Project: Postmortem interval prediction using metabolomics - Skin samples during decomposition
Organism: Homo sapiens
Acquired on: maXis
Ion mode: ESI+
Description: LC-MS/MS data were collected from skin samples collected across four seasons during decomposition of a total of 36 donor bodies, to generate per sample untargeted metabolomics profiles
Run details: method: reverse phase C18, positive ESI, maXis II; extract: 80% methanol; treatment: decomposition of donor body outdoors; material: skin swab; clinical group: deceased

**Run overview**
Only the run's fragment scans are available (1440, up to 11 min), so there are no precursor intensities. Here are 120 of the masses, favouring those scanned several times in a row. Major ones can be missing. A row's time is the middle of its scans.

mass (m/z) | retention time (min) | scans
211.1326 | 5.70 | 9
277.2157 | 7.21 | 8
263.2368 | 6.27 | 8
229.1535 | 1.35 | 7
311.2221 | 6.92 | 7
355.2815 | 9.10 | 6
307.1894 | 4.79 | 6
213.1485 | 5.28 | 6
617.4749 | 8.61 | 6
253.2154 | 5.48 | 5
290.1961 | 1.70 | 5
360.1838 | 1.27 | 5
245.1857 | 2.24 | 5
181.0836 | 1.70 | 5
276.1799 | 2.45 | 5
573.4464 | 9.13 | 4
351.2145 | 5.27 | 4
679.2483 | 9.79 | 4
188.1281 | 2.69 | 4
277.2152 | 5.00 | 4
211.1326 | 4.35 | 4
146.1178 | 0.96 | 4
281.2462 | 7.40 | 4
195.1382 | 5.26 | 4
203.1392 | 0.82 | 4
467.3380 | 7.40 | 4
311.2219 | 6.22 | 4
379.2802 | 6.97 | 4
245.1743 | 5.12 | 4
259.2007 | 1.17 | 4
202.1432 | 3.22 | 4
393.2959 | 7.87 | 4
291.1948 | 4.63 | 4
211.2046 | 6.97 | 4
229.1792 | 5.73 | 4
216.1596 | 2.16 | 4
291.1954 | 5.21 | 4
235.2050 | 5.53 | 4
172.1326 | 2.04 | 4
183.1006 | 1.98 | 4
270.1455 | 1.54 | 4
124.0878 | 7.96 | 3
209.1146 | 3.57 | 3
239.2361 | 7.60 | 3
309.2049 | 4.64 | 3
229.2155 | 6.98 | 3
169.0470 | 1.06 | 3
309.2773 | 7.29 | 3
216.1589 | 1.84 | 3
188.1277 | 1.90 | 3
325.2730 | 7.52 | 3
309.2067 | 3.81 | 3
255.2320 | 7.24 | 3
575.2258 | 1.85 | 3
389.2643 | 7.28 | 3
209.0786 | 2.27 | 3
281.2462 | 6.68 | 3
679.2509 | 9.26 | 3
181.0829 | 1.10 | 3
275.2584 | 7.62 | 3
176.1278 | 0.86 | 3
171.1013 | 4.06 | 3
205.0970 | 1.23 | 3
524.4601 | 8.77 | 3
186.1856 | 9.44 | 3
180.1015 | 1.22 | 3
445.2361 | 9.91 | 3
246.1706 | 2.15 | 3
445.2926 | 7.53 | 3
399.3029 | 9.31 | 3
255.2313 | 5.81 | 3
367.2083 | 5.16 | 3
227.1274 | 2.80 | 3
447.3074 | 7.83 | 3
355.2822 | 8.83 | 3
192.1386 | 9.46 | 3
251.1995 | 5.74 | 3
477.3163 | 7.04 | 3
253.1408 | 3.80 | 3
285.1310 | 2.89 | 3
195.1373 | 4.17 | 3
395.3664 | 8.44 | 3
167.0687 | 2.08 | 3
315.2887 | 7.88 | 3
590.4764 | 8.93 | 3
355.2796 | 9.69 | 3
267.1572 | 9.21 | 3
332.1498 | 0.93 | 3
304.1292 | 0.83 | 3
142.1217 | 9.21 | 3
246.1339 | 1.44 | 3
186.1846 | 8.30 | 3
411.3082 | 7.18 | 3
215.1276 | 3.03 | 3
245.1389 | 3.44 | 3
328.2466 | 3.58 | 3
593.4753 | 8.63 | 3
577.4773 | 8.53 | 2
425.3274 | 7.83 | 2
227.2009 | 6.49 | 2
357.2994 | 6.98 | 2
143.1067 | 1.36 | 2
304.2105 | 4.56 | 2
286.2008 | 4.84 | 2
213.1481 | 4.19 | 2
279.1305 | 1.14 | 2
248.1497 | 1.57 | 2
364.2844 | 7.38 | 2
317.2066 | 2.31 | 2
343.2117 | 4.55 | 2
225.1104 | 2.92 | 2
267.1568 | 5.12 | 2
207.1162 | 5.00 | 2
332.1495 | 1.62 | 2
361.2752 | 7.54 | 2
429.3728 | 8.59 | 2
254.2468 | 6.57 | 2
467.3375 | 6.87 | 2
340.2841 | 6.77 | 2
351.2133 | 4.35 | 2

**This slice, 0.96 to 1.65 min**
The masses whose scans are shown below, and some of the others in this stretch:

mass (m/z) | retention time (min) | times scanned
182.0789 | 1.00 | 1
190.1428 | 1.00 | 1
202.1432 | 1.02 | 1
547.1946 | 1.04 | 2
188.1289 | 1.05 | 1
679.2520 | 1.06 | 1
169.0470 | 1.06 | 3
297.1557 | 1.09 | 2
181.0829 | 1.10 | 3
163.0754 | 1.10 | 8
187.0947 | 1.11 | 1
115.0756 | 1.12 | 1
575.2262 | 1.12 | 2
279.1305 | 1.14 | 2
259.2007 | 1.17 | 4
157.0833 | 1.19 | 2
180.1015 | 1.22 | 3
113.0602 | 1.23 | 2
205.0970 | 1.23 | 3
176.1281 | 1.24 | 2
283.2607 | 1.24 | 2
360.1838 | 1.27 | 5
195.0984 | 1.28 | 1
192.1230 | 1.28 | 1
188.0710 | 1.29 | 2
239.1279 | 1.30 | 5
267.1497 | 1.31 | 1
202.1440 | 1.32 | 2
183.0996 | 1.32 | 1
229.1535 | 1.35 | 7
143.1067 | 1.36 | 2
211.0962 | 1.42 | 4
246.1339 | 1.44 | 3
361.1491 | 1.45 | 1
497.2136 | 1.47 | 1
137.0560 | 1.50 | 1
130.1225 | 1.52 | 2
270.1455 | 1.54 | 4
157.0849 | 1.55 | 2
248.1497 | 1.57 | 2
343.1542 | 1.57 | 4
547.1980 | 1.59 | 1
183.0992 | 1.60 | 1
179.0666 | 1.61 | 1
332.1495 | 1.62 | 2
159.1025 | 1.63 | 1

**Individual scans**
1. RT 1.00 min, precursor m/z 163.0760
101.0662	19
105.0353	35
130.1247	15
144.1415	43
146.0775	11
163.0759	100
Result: Best ion formula, uncertain: C10H11O2+. This scan alone may not settle the call.

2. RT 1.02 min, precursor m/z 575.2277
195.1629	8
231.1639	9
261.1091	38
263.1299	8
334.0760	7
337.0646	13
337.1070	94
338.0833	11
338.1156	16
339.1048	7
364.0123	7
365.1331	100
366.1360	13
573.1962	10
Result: Ion C31H36NaO9+, likely [M+Na]+ of C31H36O9; structure open. This scan alone may not settle the call. Confidence 0.73.
Peak assignments:
261.1091 = C13H18NaO4+
263.1299 = C15H19O4+
365.1331 = C20H22NaO5+

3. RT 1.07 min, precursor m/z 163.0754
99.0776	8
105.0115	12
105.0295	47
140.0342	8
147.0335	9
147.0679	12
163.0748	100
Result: Best ion formula, uncertain: C10H11O2+. This scan alone may not settle the call.

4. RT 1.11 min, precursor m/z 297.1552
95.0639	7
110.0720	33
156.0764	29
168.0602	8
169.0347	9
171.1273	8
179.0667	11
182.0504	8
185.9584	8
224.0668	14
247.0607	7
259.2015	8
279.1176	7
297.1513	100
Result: Candidate ion formulas, none certain: C13H21N4O4+, score 0.38.

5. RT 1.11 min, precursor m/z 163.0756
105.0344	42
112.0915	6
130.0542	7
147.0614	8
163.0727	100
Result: Candidate ion formulas, none certain: C10H11O2+, score 0.52.

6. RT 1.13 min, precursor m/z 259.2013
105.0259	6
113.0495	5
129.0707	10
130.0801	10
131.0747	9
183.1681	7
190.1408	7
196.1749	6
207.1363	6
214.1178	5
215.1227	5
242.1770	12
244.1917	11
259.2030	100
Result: Losses from the precursor: NH3 to 242.1770. Candidate ion formulas, none certain: C13H27N2O3+, score 0.51. If right, neutral C13H26N2O3, [M+H]+. If C13H27N2O3+: assigned product ions: 242.1770 C13H24NO3+, 129.0707 C10H9+.

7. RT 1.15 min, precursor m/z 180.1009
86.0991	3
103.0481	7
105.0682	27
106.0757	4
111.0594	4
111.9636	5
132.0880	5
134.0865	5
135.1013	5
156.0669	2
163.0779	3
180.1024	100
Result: The ion is C10H14NO2+. This scan alone may not settle the call.

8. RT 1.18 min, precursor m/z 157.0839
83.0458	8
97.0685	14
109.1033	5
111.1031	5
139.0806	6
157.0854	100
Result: Best ion formula, uncertain: C8H13O3+. This scan alone may not settle the call.

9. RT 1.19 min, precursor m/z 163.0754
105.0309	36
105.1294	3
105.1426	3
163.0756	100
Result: Best ion formula, uncertain: C10H11O2+. This scan alone may not settle the call.

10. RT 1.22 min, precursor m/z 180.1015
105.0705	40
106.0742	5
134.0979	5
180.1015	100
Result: Ion C10H14NO2+, likely [M+H]+ of C10H13NO2; structure open. Confidence 0.98.
Ranked candidates for C10H13NO2 [M+H]+:
2-(2-phenylethylamino)acetic acid, O=C(O)CNCCc1ccccc1, p=46%
not listed, p=54%
Peak assignments:
105.0705 = C8H9+ loss of C2H5NO2
134.0979 = C9H12N+ loss of CH2O2
180.1015 = C10H14NO2+ (precursor)

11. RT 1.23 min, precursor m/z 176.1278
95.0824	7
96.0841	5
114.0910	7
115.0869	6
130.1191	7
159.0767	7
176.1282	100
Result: Best ion formula, uncertain: C8H18NO3+.

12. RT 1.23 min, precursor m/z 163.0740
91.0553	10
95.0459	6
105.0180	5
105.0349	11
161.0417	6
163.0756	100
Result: Best ion formula, uncertain: C10H11O2+. This scan alone may not settle the call. Confidence 0.86.
Ranked candidates for C10H10O2 [M+H]+:
1-(7-methoxycyclohepta-1,3,4,6-tetraen-1-yl)ethanone, COC1=CC=C=CC=C1C(C)=O, p=21%
Benzoylacetone, CC(=O)CC(=O)c1ccccc1, p=13%
Allyl benzoate, C=CCOC(=O)c1ccccc1, p=11%
not listed, p=55%
Peak assignments:
91.0553 = C7H7+ loss of C3H4O2
105.0349 = C7H5O+ loss of C3H6O
163.0756 = C10H11O2+ (precursor)

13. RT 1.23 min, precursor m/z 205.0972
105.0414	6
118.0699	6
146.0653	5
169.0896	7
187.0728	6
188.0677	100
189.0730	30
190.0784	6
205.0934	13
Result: The ion is C11H13N2O2+. This scan alone may not settle the call.

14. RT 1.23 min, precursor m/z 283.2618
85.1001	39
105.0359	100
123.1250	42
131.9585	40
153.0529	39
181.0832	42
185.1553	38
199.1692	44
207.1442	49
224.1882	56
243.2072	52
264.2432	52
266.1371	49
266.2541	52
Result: Best ion formula, uncertain: C18H35O2+. This scan alone may not settle the call. Some main peaks are unassigned, so the spectrum may be mixed.

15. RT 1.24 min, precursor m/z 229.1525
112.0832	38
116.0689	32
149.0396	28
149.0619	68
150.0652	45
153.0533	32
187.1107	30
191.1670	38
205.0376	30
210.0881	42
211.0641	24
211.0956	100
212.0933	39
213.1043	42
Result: Fragments with one fitting formula: 116.0689 C5H10NO2+.

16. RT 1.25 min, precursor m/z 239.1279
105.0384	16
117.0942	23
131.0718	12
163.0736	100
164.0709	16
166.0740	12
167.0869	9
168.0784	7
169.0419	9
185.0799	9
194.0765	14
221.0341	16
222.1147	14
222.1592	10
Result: The ion is C13H19O4+. This scan alone may not settle the call. Some main peaks are unassigned, so the spectrum may be mixed.

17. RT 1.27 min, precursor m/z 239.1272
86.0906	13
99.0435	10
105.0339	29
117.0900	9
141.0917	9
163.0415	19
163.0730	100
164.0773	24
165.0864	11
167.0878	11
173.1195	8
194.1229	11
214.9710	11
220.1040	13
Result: The ion is C13H19O4+. This scan alone may not settle the call. Some main peaks are unassigned, so the spectrum may be mixed.

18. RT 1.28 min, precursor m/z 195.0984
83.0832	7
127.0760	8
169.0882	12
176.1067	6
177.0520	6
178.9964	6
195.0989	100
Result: Best ion formula, uncertain: C9H16NaO3+. This scan alone may not settle the call.

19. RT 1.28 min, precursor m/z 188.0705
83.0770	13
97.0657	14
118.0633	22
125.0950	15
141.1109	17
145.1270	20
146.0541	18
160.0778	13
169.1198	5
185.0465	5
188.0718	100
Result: Best ion formula, uncertain: C11H10NO2+. This scan alone may not settle the call.

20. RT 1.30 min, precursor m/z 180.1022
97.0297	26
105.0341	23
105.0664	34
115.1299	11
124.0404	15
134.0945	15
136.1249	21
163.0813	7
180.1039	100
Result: The ion is C10H14NO2+. This scan alone may not settle the call.

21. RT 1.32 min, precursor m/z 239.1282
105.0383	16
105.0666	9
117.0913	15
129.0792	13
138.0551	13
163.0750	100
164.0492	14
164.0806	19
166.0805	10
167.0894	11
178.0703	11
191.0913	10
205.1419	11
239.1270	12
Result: Ion C13H19O4+, likely [M+H]+ of C13H18O4; structure open. Confidence 0.93. Likely class: Benzene and substituted derivatives. This scan alone may not settle the call.
Ranked candidates for C13H18O4 [M+H]+:
1-(2-hydroxypropoxy)propan-2-yl benzoate, CC(O)COCC(C)OC(=O)c1ccccc1, p=17%
1-(1-hydroxypropan-2-yloxy)propan-2-yl benzoate, CC(CO)OCC(C)OC(=O)c1ccccc1, p=8%
2-(2-hydroxypropoxy)propyl benzoate, CC(O)COC(C)COC(=O)c1ccccc1, p=8%
3-(3-hydroxypropoxy)propyl benzoate, O=C(OCCCOCCCO)c1ccccc1, p=5%
2-(1-hydroxypropan-2-yloxy)propyl benzoate, CC(CO)OC(C)COC(=O)c1ccccc1, p=4%
not listed, p=58%
Peak assignments:
117.0913 = C6H13O2+ loss of C7H6O2
163.0750 = C10H11O2+ loss of C3H8O2
239.1270 = C13H19O4+ (precursor)

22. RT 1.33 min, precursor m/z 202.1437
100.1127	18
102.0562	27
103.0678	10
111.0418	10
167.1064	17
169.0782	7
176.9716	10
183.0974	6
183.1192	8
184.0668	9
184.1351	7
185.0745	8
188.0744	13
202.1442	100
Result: Best ion formula, uncertain: C10H20NO3+.

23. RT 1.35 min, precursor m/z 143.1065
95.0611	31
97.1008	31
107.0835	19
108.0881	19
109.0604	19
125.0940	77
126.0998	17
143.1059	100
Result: The ion is C8H15O2+. This scan alone may not settle the call.

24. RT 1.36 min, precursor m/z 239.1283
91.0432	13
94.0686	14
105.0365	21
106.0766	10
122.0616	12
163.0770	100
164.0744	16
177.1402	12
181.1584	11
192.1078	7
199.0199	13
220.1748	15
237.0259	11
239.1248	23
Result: The ion is C13H19O4+. This scan alone may not settle the call.

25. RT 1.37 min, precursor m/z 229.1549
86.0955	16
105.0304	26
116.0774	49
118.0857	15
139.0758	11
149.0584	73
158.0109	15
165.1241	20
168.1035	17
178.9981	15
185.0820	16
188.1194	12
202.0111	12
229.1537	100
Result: Fragments with one fitting formula: 118.0857 C5H12NO2+, 86.0955 C5H12N+. Often a marker: 86.0955 (leucine or isoleucine immonium); isomers are possible.

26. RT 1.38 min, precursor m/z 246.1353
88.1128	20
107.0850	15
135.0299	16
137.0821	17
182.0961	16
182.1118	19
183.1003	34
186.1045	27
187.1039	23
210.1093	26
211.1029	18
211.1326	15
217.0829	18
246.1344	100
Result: Best ion formula, uncertain: C11H20NO5+. This scan alone may not settle the call.

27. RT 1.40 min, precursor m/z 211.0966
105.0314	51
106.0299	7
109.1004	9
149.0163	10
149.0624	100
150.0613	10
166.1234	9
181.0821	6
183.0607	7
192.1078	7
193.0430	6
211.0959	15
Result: The ion is C11H15O4+. This scan alone may not settle the call. Some main peaks are unassigned, so the spectrum may be mixed.

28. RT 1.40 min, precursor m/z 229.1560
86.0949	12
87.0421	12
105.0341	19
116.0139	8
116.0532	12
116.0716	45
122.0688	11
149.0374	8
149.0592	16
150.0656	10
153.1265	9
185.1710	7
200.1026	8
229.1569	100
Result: Fragments with one fitting formula: 116.0716 C5H10NO2+.

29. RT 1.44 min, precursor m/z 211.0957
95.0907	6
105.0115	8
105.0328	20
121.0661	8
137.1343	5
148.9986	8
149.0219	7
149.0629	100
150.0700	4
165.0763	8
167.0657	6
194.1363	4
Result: The ion is C11H15O4+. This scan alone may not settle the call. Some main peaks are unassigned, so the spectrum may be mixed.

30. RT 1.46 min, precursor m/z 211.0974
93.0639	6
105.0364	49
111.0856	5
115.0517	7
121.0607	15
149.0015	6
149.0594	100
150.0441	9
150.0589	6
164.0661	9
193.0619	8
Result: [M+H]+ of C11H14O4, probably 2-(2-Hydroxyethoxy)ethyl benzoate, O=C(OCCOCCO)c1ccccc1. Confidence 0.76. Likely class: Benzene and substituted derivatives. This scan alone may not settle the call.
Ranked candidates for C11H14O4 [M+H]+:
2-(2-Hydroxyethoxy)ethyl benzoate, O=C(OCCOCCO)c1ccccc1, p=76%
not listed, p=24%
Peak assignments:
149.0594 = C9H9O2+ (*CCOC(=O)c1ccccc1)

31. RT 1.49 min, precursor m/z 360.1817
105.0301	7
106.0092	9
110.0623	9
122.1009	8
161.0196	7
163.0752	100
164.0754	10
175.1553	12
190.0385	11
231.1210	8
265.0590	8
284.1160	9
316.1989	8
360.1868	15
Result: Best ion formula, uncertain: C20H26NO5+. This scan alone may not settle the call. Confidence 0.74.
Peak assignments:
163.0752 = C10H11O2+ loss of C10H15NO3
231.1210 = C11H19O5+ loss of C9H7N

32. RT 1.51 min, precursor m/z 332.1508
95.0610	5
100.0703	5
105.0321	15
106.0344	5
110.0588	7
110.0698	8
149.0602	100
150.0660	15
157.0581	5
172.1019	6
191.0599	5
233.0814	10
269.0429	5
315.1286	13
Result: The ion is C18H22NO5+. This scan alone may not settle the call. Confidence 0.97.
Peak assignments:
105.0321 = C7H5O+
110.0588 = C6H8NO+
149.0602 = C9H9O2+ loss of C9H13NO3
233.0814 = C13H13O4+ loss of C5H9NO

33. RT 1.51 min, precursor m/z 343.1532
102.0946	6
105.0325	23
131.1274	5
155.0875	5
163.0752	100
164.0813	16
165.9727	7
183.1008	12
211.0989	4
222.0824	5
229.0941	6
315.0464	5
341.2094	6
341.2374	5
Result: Tentatively Di(propylene glycol) dibenzoate, CC(COCC(C)OC(=O)c1ccccc1)OC(=O)c1ccccc1 (C20H22O5, [M+H]+). Confidence 0.54. Likely class: Benzene and substituted derivatives.
Ranked candidates for C20H22O5 [M+H]+:
Di(propylene glycol) dibenzoate, CC(COCC(C)OC(=O)c1ccccc1)OC(=O)c1ccccc1, p=54%
2-(2-benzoyloxypropoxy)propyl benzoate, CC(COC(=O)c1ccccc1)OCC(C)OC(=O)c1ccccc1, p=20%
3-(3-benzoyloxypropoxy)propyl benzoate, O=C(OCCCOCCCOC(=O)c1ccccc1)c1ccccc1, p=6%
2-(1-benzoyloxypropan-2-yloxy)propyl benzoate, CC(COC(=O)c1ccccc1)OC(C)COC(=O)c1ccccc1, p=6%
not listed, p=14%
Peak assignments:
105.0325 = C7H5O+
163.0752 = C10H11O2+ loss of C10H12O3
183.1008 = C10H15O3+ loss of C10H8O2
211.0989 = C11H15O4+ loss of C9H8O

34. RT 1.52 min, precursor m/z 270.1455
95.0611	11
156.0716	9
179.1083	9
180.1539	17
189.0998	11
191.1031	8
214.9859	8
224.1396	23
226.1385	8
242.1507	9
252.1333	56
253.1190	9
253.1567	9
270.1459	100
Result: Losses from the precursor: NH3 to 253.1190, CO to 242.1507, CH2O2 to 224.1396. Candidate ion formulas, none certain: C12H20N3O4+, score 0.61. If right, neutral C12H19N3O4, [M+H]+. If C12H20N3O4+: peaks explained: 253.1190 C12H17N2O4+, 252.1333 C12H18N3O3+, 242.1507 C11H20N3O3+, 224.1396 C11H18N3O2+, 191.1031 C7H15N2O4+, 179.1083 C11H15O2+, 95.0611 C5H7N2+.

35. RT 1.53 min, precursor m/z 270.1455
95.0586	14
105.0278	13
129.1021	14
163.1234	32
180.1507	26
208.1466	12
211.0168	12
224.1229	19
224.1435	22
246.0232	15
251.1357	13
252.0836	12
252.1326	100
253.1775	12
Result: Candidate ion formulas, none certain: C12H20N3O4+, score 0.46.

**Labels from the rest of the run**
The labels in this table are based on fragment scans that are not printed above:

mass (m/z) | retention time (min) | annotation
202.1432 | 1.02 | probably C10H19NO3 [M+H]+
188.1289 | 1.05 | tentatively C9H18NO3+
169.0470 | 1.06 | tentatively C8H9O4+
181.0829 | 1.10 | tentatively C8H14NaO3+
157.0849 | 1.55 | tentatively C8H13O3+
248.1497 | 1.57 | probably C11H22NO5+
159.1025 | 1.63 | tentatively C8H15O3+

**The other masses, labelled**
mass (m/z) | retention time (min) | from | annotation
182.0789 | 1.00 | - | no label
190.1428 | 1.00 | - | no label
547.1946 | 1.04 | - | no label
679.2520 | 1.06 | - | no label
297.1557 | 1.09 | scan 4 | no label
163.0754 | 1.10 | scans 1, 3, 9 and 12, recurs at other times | tentatively C10H11O2+ (perhaps background, or a peak's tail)
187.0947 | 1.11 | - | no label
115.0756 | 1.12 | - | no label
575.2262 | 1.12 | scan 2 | probably C31H36O9 [M+Na]+
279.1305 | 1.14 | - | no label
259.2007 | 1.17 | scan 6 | no label
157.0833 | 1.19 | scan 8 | tentatively C8H13O3+
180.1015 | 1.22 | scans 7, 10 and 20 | probably C10H13NO2 [M+H]+
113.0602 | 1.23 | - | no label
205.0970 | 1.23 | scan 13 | probably C11H13N2O2+
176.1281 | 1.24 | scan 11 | tentatively C8H18NO3+
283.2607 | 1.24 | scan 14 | tentatively C18H35O2+ (the spectrum may be mixed)
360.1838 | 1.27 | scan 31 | tentatively C20H26NO5+
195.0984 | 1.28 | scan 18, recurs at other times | tentatively C9H16NaO3+ (perhaps background, or a peak's tail)
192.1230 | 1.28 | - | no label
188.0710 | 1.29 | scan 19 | tentatively C11H10NO2+
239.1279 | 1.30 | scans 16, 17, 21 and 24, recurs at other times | probably C13H18O4 [M+H]+ (perhaps background, or a peak's tail)
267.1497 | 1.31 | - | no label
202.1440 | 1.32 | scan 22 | tentatively C10H20NO3+
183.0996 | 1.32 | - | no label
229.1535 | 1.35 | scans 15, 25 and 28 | no label
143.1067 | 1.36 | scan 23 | probably C8H15O2+
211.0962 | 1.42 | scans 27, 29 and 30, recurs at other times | likely 2-(2-Hydroxyethoxy)ethyl benzoate, C11H14O4 [M+H]+, usually a lab contaminant (perhaps background, or a peak's tail)
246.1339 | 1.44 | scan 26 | tentatively C11H20NO5+
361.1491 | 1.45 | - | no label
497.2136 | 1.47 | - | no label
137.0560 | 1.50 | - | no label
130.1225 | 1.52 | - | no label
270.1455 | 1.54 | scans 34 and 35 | no label
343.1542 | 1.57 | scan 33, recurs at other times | tentatively Di(propylene glycol) dibenzoate, C20H22O5 [M+H]+, usually a lab contaminant (perhaps background, or a peak's tail)
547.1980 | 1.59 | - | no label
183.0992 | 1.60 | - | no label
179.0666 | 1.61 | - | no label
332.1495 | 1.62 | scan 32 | probably C18H22NO5+